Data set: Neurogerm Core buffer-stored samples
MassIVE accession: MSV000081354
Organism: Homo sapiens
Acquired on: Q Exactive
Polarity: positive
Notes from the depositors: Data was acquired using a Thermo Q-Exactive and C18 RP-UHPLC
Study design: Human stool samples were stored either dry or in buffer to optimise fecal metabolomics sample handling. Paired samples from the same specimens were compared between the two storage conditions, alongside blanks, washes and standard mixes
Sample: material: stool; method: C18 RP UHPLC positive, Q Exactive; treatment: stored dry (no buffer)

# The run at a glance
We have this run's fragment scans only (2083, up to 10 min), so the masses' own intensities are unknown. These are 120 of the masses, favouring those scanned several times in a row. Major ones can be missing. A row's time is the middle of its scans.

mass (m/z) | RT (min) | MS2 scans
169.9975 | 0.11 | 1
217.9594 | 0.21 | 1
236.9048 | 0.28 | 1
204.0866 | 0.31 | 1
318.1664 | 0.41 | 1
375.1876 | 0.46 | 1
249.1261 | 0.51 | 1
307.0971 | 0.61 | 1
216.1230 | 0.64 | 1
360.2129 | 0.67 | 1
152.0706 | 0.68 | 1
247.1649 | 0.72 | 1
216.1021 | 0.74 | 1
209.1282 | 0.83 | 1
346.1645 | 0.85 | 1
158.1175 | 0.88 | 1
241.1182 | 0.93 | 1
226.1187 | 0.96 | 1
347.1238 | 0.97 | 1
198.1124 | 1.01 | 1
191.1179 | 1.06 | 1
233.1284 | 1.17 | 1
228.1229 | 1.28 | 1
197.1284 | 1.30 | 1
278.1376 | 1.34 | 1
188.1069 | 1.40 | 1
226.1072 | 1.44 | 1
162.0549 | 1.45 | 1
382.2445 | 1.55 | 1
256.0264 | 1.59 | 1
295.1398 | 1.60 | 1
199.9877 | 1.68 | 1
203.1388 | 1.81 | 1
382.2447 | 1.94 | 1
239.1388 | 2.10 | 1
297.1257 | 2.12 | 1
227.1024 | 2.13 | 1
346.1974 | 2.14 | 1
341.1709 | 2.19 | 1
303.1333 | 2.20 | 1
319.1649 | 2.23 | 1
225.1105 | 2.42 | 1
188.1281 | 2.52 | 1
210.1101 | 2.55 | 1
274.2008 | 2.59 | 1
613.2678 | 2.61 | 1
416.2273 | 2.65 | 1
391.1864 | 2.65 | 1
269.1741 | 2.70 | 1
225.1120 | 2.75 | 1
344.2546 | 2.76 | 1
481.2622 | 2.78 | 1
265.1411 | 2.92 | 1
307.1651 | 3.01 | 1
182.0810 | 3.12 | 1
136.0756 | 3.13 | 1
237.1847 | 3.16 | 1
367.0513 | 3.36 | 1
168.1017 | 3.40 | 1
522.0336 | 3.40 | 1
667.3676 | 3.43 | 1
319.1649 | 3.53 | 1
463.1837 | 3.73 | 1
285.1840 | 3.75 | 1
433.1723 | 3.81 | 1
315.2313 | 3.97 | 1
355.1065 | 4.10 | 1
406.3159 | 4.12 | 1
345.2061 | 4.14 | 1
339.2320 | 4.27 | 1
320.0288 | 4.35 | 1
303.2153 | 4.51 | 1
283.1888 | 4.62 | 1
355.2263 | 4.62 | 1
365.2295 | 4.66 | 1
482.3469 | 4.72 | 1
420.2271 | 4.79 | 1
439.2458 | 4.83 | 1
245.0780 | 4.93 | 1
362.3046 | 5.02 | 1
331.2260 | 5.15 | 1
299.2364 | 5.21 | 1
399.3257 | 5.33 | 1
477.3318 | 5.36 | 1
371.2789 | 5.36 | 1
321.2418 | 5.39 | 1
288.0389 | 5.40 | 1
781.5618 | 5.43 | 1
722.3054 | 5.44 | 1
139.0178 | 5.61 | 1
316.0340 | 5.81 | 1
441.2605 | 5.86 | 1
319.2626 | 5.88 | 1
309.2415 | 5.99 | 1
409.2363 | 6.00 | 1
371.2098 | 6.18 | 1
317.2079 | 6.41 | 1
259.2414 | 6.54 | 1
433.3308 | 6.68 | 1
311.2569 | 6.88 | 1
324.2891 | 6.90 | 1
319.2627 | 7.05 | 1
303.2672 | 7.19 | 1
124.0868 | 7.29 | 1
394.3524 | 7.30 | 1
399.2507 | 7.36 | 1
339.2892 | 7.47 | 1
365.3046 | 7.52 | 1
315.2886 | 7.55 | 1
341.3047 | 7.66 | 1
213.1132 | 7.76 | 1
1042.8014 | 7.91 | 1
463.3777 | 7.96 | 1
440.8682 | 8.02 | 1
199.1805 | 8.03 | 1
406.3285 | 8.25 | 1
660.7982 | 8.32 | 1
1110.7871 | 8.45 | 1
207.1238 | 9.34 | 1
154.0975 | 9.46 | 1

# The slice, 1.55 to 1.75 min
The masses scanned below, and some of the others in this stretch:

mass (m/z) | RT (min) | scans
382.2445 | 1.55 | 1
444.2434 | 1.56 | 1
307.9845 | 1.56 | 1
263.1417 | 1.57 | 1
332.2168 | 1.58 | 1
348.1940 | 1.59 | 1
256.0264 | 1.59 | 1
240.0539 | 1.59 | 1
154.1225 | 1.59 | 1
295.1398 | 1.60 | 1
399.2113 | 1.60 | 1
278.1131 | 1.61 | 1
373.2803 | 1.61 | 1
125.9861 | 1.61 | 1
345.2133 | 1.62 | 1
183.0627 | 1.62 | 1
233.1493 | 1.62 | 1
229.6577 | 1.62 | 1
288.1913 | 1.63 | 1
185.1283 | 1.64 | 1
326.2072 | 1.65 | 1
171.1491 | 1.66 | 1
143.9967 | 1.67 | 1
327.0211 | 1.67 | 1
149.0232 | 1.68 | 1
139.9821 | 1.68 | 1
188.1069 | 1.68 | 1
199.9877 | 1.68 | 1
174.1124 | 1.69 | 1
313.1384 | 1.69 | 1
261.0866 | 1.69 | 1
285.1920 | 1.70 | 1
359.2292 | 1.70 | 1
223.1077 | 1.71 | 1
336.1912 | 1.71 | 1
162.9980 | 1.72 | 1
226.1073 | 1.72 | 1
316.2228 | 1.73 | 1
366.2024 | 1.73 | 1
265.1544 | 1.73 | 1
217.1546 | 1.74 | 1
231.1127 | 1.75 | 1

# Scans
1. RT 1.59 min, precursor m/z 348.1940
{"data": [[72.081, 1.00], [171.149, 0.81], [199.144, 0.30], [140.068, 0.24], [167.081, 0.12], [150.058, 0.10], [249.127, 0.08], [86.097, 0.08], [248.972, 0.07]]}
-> [M+H]+ of C15H29N3O4S; a weak lead is Val-Val-Met, CSCCC(NC(=O)C(NC(=O)C(N)C(C)C)C(C)C)C(=O)O or something close to it.
Peak assignments:
  249.127 = C10H21N2O3S+ (loss of C5H9NO)
  199.144 = C10H19N2O2+ (loss of C5H11NO2S)
  171.149 = C9H19N2O+ (loss of C6H11NO3S)
  167.081 = C8H11N2O2+
  150.058 = C5H12NO2S+ (loss of C10H18N2O2)
  86.097 = C5H12N+
  72.081 = C4H10N+

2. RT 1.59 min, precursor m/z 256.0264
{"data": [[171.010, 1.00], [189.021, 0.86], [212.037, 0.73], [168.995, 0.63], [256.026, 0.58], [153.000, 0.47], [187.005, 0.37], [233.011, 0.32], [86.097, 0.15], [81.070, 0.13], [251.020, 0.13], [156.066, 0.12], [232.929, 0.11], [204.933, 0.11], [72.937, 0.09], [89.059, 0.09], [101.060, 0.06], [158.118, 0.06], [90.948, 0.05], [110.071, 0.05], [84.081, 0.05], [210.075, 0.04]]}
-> Reads as iron adduct ion (FeC9H14NO4+).

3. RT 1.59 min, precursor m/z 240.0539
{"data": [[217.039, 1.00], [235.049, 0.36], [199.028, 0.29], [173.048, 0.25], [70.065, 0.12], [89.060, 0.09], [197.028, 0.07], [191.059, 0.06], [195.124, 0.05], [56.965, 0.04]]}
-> Likely metal adduct ion.

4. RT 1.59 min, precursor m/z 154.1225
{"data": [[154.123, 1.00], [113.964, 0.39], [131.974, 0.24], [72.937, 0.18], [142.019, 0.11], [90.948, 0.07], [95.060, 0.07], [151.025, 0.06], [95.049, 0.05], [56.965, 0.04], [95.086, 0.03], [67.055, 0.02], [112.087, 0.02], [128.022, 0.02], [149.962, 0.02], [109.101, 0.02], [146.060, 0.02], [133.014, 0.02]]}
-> Best ion formula, uncertain: C9H16NO+.

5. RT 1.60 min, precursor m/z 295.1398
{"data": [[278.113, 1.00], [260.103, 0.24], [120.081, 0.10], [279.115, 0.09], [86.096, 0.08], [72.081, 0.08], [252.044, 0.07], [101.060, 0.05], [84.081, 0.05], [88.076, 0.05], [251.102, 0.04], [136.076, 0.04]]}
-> C13H19N4O4+; most likely C13H15N3O4 as [M+NH4]+. No structure assigned.
Peak assignments:
  278.113 = C13H16N3O4+ (loss of NH3)
  260.103 = C13H14N3O3+ (loss of H2O + NH3)
  251.102 = C12H15N2O4+ (loss of CH4N2)
  136.076 = C8H10NO+ (loss of C5H9N3O3)
  120.081 = C8H10N+ (loss of C5H9N3O4)
  101.060 = C5H9O2+ (loss of C8H10N4O2)
  88.076 = C4H10NO+
  86.096 = C5H12N+
  84.081 = C5H10N+
  72.081 = C4H10N+

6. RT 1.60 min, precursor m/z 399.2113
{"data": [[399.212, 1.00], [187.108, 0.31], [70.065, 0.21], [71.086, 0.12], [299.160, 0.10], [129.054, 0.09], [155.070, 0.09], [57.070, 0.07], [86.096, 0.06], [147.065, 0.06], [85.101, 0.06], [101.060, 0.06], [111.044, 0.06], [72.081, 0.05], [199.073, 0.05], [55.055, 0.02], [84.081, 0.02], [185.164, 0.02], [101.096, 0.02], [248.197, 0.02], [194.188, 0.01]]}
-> Ranked ion formulas (unconfirmed): C19H31N2O7+ 0.27. Fragments with one fitting formula: 111.044 C6H7O2+, 101.096 C6H13O+, 101.060 C5H9O2+, 86.096 C5H12N+, 85.101 C6H13+, 84.081 C5H10N+, 72.081 C4H10N+, 71.086 C5H11+, 70.065 C4H8N+, 57.070 C4H9+, 55.055 C4H7+. Commonly read as 86.096 (leucine or isoleucine immonium), 70.065 (proline immonium), though other structures fit.

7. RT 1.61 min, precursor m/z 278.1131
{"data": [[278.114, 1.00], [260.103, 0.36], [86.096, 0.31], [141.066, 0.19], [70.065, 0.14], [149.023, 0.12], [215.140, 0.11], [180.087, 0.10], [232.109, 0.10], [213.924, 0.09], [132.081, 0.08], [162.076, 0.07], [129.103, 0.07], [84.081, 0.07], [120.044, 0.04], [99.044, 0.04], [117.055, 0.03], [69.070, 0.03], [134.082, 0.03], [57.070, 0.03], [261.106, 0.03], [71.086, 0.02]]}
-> Appears at about the same time as scan 5, and together they fit one molecule, C13H15N3O4, as [M+NH4]+ there and [M+H]+ here. So this ion is probably C13H16N3O4+.
Peak assignments:
  278.114 = precursor
  260.103 = C13H14N3O3+ (loss of H2O)
  232.109 = C12H14N3O2+ (loss of CH2O2)
  162.076 = C6H12NO4+ (loss of C7H4N2)
  149.023 = C8H5O3+ (loss of C5H11N3O)
  141.066 = C6H9N2O2+ (loss of C7H7NO2)
  134.082 = C5H12NO3+ (loss of C8H4N2O)
  132.081 = C9H10N+ (loss of C4H6N2O4)
  120.044 = C7H6NO+ (loss of C6H10N2O3)
  117.055 = C5H9O3+ (loss of C8H7N3O)
  99.044 = C5H7O2+ (loss of C8H9N3O2)
  86.096 = C5H12N+ (loss of C8H4N2O4)
  84.081 = C5H10N+ (loss of C8H6N2O4)
  71.086 = C5H11+
  70.065 = C4H8N+
  69.070 = C5H9+
  57.070 = C4H9+

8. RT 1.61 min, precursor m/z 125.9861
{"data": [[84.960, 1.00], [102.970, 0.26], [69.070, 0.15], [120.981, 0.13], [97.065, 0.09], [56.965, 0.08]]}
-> Reads as calcium adduct ion (CaC3H4NO2+).

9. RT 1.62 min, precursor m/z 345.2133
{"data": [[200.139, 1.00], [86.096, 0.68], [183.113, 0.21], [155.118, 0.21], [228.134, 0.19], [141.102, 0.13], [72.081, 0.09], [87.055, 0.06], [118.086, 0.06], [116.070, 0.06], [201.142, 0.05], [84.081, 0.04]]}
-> [M+H]+ of C15H28N4O5; a weak lead is Asn-Ile-Val, CCC(C)C(NC(=O)C(N)CC(N)=O)C(=O)NC(C(=O)O)C(C)C or something close to it.
Peak assignments:
  228.134 = C10H18N3O3+ (loss of C5H11NO2)
  200.139 = C9H18N3O2+ (loss of C6H11NO3)
  183.113 = C9H15N2O2+ (loss of C6H14N2O3)
  155.118 = C8H15N2O+ (loss of C7H14N2O4)
  141.102 = C7H13N2O+
  118.086 = C5H12NO2+
  116.070 = C5H10NO2+
  87.055 = C3H7N2O+
  86.096 = C5H12N+
  84.081 = C5H10N+
  72.081 = C4H10N+
Possible structures for C15H28N4O5 [M+H]+ (probability):
  Asn-Ile-Val, CCC(C)C(NC(=O)C(N)CC(N)=O)C(=O)NC(C(=O)O)C(C)C 0.29
  Asn-Leu-Val, CC(C)CC(NC(=O)C(N)CC(N)=O)C(=O)NC(C(=O)O)C(C)C 0.07
  none of these 0.64

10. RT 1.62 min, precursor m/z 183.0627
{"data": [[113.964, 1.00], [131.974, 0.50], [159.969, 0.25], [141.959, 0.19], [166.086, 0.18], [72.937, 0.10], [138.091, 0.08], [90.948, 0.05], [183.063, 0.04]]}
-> Best ion formula, uncertain: C7H12NaO4+. Some main peaks are unassigned, so the spectrum may be mixed.

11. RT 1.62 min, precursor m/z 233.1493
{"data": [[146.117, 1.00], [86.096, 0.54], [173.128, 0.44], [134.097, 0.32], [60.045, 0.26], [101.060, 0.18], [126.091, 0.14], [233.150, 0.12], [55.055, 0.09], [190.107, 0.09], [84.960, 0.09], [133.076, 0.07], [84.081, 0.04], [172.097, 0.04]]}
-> C10H21N2O4+; most likely C10H20N2O4 as [M+H]+. No structure assigned. Class: Carboxylic acids and derivatives.
Peak assignments:
  233.150 = precursor
  190.107 = C8H16NO4+ (loss of C2H5N)
  173.128 = C8H17N2O2+ (loss of C2H4O2)
  172.097 = C8H14NO3+ (loss of C2H7NO)
  146.117 = C7H16NO2+ (loss of C3H5NO2)
  134.097 = C9H12N+
  133.076 = C8H9N2+
  126.091 = C7H12NO+ (loss of C3H9NO3)
  101.060 = C5H9O2+ (loss of C5H12N2O2)
  86.096 = C5H12N+ (loss of C5H9NO4)
  84.081 = C5H10N+ (loss of C5H11NO4)
  60.045 = C2H6NO+ (loss of C8H15NO3)
  55.055 = C4H7+ (loss of C6H14N2O4)
Possible structures for C10H20N2O4 [M+H]+ (probability):
  CCC(C)C(NC(=O)C(N)CO)C(=O)OC (in silico) 0.12
  none of these 0.88

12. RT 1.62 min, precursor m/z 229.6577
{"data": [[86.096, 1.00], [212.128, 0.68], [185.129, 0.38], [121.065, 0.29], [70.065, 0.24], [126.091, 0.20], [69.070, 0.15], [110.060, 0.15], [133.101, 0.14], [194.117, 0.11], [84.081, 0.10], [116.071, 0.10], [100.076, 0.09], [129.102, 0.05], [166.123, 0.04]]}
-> Unassigned.

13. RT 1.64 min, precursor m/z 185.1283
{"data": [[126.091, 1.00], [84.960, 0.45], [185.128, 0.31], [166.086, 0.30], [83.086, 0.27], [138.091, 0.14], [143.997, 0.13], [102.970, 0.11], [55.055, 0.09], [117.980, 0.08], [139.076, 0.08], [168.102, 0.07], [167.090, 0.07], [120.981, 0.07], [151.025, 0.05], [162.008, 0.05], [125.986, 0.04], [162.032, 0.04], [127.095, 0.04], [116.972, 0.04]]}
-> C9H17N2O2+; most likely C9H16N2O2 as [M+H]+. No structure assigned. This scan alone may not settle the call.
Peak assignments:
  185.128 = precursor
  168.102 = C9H14NO2+ (loss of NH3)
  139.076 = C8H11O2+ (loss of CH6N2)
  138.091 = C8H12NO+ (loss of CH5NO)
  126.091 = C7H12NO+ (loss of C2H5NO)
  83.086 = C6H11+ (loss of C3H6N2O2)
  55.055 = C4H7+ (loss of C5H10N2O2)

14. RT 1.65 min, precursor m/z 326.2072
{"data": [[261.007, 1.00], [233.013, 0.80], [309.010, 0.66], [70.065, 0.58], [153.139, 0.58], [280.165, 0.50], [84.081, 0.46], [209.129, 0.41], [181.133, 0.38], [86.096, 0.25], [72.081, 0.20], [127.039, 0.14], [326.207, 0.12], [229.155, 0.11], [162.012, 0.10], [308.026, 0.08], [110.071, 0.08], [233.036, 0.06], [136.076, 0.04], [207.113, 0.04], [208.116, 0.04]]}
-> Precursor loses C2H6O to 280.165. Fragments with one fitting formula: 153.139 C9H17N2+, 86.096 C5H12N+, 84.081 C5H10N+, 72.081 C4H10N+, 70.065 C4H8N+. Commonly read as 86.096 (leucine or isoleucine immonium), 84.081 (lysine or pipecolate immonium), 70.065 (proline immonium), though other structures fit.

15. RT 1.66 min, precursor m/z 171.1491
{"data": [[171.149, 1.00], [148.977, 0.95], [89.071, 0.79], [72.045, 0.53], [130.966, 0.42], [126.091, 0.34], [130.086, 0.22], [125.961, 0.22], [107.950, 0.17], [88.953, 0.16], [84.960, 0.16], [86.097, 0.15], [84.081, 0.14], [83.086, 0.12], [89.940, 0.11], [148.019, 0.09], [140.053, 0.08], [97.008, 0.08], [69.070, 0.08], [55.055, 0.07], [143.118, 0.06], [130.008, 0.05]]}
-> Best ion formula, uncertain: C9H19N2O+.

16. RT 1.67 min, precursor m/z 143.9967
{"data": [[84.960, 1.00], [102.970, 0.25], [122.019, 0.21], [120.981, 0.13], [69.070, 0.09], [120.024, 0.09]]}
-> Likely inorganic or metal-containing ion.

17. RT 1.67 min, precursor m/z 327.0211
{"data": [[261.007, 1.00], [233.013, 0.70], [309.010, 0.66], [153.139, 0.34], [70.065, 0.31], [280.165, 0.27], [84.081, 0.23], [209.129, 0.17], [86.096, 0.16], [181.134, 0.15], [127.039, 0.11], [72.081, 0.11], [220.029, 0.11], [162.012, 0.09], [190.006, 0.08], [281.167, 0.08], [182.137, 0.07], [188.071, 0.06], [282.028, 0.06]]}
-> [M+H]+ of C11H10N4O4S2; best candidate, uncertain: Hirudonucleodisulfide b, CSc1c(C(O)CO)sc2nc3[nH]c(=O)[nH]c(=O)c3nc12. Class: Pteridines and derivatives.
Peak assignments:
  309.010 = C11H9N4O3S2+ (loss of H2O)
  233.013 = C9H5N4O2S+ (loss of C2H6O2S)
  162.012 = C7H4N3S+ (loss of C4H7NO4S)
  127.039 = C6H7O3+ (loss of C5H4N4OS2)
Possible structures for C11H10N4O4S2 [M+H]+ (probability):
  Hirudonucleodisulfide b, CSc1c(C(O)CO)sc2nc3[nH]c(=O)[nH]c(=O)c3nc12 0.53
  none of these 0.47

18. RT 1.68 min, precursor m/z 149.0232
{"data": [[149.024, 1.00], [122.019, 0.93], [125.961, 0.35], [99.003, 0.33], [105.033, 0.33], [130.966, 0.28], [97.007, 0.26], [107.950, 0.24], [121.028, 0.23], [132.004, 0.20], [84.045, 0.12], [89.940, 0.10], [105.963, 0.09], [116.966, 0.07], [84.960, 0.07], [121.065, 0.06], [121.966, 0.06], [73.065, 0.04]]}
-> Best ion formula, uncertain: C8H5O3+. This spectrum alone may not be enough to confirm it.

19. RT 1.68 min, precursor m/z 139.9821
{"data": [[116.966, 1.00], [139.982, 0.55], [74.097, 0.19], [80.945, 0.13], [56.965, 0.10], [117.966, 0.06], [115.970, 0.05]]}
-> Likely inorganic or metal-containing ion. This scan alone may not settle the call.

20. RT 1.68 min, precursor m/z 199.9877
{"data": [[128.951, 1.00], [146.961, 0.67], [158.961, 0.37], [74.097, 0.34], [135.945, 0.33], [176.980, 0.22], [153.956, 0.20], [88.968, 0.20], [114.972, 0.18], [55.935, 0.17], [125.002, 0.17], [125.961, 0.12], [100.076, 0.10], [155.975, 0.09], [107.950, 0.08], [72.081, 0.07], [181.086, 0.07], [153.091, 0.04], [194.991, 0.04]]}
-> Likely inorganic or metal-containing ion.

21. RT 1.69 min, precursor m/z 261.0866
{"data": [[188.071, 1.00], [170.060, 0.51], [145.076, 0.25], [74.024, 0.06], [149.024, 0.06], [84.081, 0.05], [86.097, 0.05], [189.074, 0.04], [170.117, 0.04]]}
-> [M+H]+ of C13H12N2O4, probably O=C(O)C1Cc2c([nH]c3ccccc23)C(C(=O)O)N1.
Peak assignments:
  188.071 = C11H10NO2+ (loss of C2H3NO2)
  170.060 = C11H8NO+ (loss of C2H5NO3)
  149.024 = C8H5O3+ (loss of C5H8N2O)
  145.076 = C9H9N2+ (loss of C4H4O4)
  74.024 = C2H4NO2+ (loss of C11H9NO2)
Possible structures for C13H12N2O4 [M+H]+ (probability):
  O=C(O)C1Cc2c([nH]c3ccccc23)C(C(=O)O)N1 0.71
  none of these 0.29

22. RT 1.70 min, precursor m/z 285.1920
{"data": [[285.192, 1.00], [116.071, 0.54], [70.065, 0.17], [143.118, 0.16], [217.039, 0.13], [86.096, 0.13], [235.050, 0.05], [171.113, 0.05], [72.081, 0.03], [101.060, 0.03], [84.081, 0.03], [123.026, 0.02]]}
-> C13H25N4O3+; most likely C13H24N4O3 as [M+H]+. No structure assigned.
Peak assignments:
  285.192 = precursor
  171.113 = C8H15N2O2+ (loss of C5H10N2O)
  143.118 = C7H15N2O+ (loss of C6H10N2O2)
  116.071 = C5H10NO2+ (loss of C8H15N3O)
  101.060 = C5H9O2+ (loss of C8H16N4O)
  86.096 = C5H12N+ (loss of C8H13N3O3)
  84.081 = C5H10N+
  72.081 = C4H10N+
  70.065 = C4H8N+

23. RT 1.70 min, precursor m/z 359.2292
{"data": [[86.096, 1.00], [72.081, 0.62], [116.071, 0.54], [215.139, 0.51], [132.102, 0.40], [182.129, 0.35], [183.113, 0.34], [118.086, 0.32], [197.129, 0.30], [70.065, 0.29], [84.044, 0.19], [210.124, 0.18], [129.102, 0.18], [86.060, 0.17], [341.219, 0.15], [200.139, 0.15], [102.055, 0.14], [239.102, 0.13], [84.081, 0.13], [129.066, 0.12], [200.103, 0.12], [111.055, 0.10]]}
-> [M+H]+ of C16H30N4O5; a weak lead is Gln-Val-Leu, CC(C)CC(NC(=O)C(NC(=O)C(N)CCC(N)=O)C(C)C)C(=O)O or something close to it.
Peak assignments:
  341.219 = C16H29N4O4+ (loss of H2O)
  215.139 = C10H19N2O3+ (loss of C6H12N2O2)
  210.124 = C10H16N3O2+ (loss of C6H15NO3)
  200.139 = C9H18N3O2+ (loss of C7H13NO3)
  200.103 = C8H14N3O3+ (loss of C8H17NO2)
  197.129 = C10H17N2O2+ (loss of C6H14N2O3)
  183.113 = C9H15N2O2+ (loss of C7H16N2O3)
  182.129 = C9H16N3O+ (loss of C7H15NO4)
  132.102 = C6H14NO2+
  129.102 = C6H13N2O+
  129.066 = C5H9N2O2+
  118.086 = C5H12NO2+
  116.071 = C5H10NO2+
  111.055 = C5H7N2O+
  102.055 = C4H8NO2+
  86.096 = C5H12N+
  86.060 = C4H8NO+
  84.081 = C5H10N+
  84.044 = C4H6NO+
  72.081 = C4H10N+
  70.065 = C4H8N+
Possible structures for C16H30N4O5 [M+H]+ (probability):
  Gln-Val-Leu, CC(C)CC(NC(=O)C(NC(=O)C(N)CCC(N)=O)C(C)C)C(=O)O 0.33
  Gln-Val-Ile, CCC(C)C(NC(=O)C(NC(=O)C(N)CCC(N)=O)C(C)C)C(=O)O 0.12
  none of these 0.55

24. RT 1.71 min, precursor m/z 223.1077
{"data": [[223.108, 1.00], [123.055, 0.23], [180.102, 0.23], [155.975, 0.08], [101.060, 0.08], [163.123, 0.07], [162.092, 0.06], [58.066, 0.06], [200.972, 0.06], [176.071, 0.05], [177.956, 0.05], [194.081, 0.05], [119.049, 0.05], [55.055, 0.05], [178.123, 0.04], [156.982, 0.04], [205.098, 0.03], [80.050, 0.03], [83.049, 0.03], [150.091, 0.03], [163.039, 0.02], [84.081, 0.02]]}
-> Ion formula C11H15N2O3+; adduct and structure open.
Peak assignments:
  223.108 = precursor
  205.098 = C11H13N2O2+ (loss of H2O)
  194.081 = C10H12NO3+ (loss of CH3N)
  180.102 = C10H14NO2+ (loss of HNCO)
  176.071 = C10H10NO2+ (loss of CH5NO)
  163.039 = C9H7O3+ (loss of C2H8N2)
  162.092 = C10H12NO+ (loss of CH3NO2)
  150.091 = C9H12NO+ (loss of C2H3NO2)
  123.055 = C6H7N2O+ (loss of C5H8O2)
  119.049 = C8H7O+ (loss of C3H8N2O2)
  101.060 = C5H9O2+ (loss of C6H6N2O)
  84.081 = C5H10N+ (loss of C6H5NO3)
  83.049 = C5H7O+ (loss of C6H8N2O2)
  80.050 = C5H6N+ (loss of C6H9NO3)
  58.066 = C3H8N+ (loss of C8H7NO3)
  55.055 = C4H7+ (loss of C7H8N2O3)

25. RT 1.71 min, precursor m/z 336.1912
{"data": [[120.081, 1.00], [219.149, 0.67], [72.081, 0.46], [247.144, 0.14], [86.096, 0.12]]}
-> C17H26N3O4+; most likely C17H25N3O4 as [M+H]+. No structure assigned.
Peak assignments:
  247.144 = C14H19N2O2+ (loss of C3H7NO2)
  219.149 = C13H19N2O+ (loss of C4H7NO3)
  120.081 = C8H10N+
  86.096 = C5H12N+
  72.081 = C4H10N+
Possible structures for C17H25N3O4 [M+H]+ (probability):
  Phe-Val-Ala, CC(NC(=O)C(NC(=O)C(N)Cc1ccccc1)C(C)C)C(=O)O 0.45
  Phe-Ala-Val, CC(NC(=O)C(N)Cc1ccccc1)C(=O)NC(C(=O)O)C(C)C 0.08
  none of these 0.47

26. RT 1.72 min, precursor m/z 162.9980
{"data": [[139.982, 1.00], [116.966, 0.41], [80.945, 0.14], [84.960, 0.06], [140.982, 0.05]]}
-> Likely inorganic or metal-containing ion.

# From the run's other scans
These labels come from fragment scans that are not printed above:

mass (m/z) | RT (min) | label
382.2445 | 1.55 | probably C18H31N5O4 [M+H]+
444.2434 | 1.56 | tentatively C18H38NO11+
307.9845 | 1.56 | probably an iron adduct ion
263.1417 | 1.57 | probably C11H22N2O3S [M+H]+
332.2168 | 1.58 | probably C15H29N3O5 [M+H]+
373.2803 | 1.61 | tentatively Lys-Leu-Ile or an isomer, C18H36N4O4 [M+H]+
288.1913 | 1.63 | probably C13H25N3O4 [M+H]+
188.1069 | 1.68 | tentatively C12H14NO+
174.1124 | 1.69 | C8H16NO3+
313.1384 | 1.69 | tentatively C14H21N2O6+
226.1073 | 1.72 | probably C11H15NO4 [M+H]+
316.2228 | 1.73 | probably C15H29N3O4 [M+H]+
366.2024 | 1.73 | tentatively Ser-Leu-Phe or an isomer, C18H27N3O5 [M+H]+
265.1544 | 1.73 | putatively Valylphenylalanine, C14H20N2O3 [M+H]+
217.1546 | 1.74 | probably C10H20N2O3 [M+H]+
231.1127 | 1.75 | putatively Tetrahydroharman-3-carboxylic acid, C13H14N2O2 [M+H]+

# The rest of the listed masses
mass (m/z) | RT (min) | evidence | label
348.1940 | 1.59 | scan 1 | tentatively Val-Val-Met or an isomer, C15H29N3O4S [M+H]+
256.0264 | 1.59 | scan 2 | probably an iron adduct ion
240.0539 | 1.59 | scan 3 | probably a metal adduct ion
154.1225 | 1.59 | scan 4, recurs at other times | tentatively C9H16NO+ (perhaps background, or a peak's tail)
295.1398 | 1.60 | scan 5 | probably C13H15N3O4 [M+NH4]+
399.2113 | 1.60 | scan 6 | no label
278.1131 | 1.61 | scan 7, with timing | probably [M+H]+ of the molecule that gives 295.1398 (C13H15N3O4)
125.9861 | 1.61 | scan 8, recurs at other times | probably a calcium adduct ion (perhaps background, or a peak's tail)
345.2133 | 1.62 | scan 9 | tentatively Asn-Ile-Val or an isomer, C15H28N4O5 [M+H]+
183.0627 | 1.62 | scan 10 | tentatively C7H12NaO4+ (the spectrum may be mixed)
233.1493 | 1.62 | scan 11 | probably C10H20N2O4 [M+H]+
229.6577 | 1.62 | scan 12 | no label
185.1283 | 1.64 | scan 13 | probably C9H16N2O2 [M+H]+
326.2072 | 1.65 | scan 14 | no label
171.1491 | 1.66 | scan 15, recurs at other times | tentatively C9H19N2O+ (perhaps background, or a peak's tail)
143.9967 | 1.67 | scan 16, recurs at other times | probably an inorganic or metal-containing ion (perhaps background, or a peak's tail)
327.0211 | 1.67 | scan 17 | tentatively Hirudonucleodisulfide b, C11H10N4O4S2 [M+H]+
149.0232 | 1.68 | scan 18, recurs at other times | tentatively C8H5O3+ (perhaps background, or a peak's tail)
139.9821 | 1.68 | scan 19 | probably an inorganic or metal-containing ion
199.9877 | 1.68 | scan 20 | probably an inorganic or metal-containing ion
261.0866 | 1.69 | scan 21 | likely O=C(O)C1Cc2c([nH]c3ccccc23)C(C(=O)O)N1, C13H12N2O4 [M+H]+
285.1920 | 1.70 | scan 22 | probably C13H24N4O3 [M+H]+
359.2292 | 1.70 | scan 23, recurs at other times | tentatively Gln-Val-Leu or an isomer, C16H30N4O5 [M+H]+ (perhaps background, or a peak's tail)
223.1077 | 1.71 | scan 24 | C11H15N2O3+
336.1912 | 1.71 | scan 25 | probably C17H25N3O4 [M+H]+
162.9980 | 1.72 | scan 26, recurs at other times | probably an inorganic or metal-containing ion (perhaps background, or a peak's tail)

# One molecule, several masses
- At 1.60 min, 2 masses probably come from one molecule, C13H15N3O4: 295.1398 [M+NH4]+ and 278.1131 [M+H]+.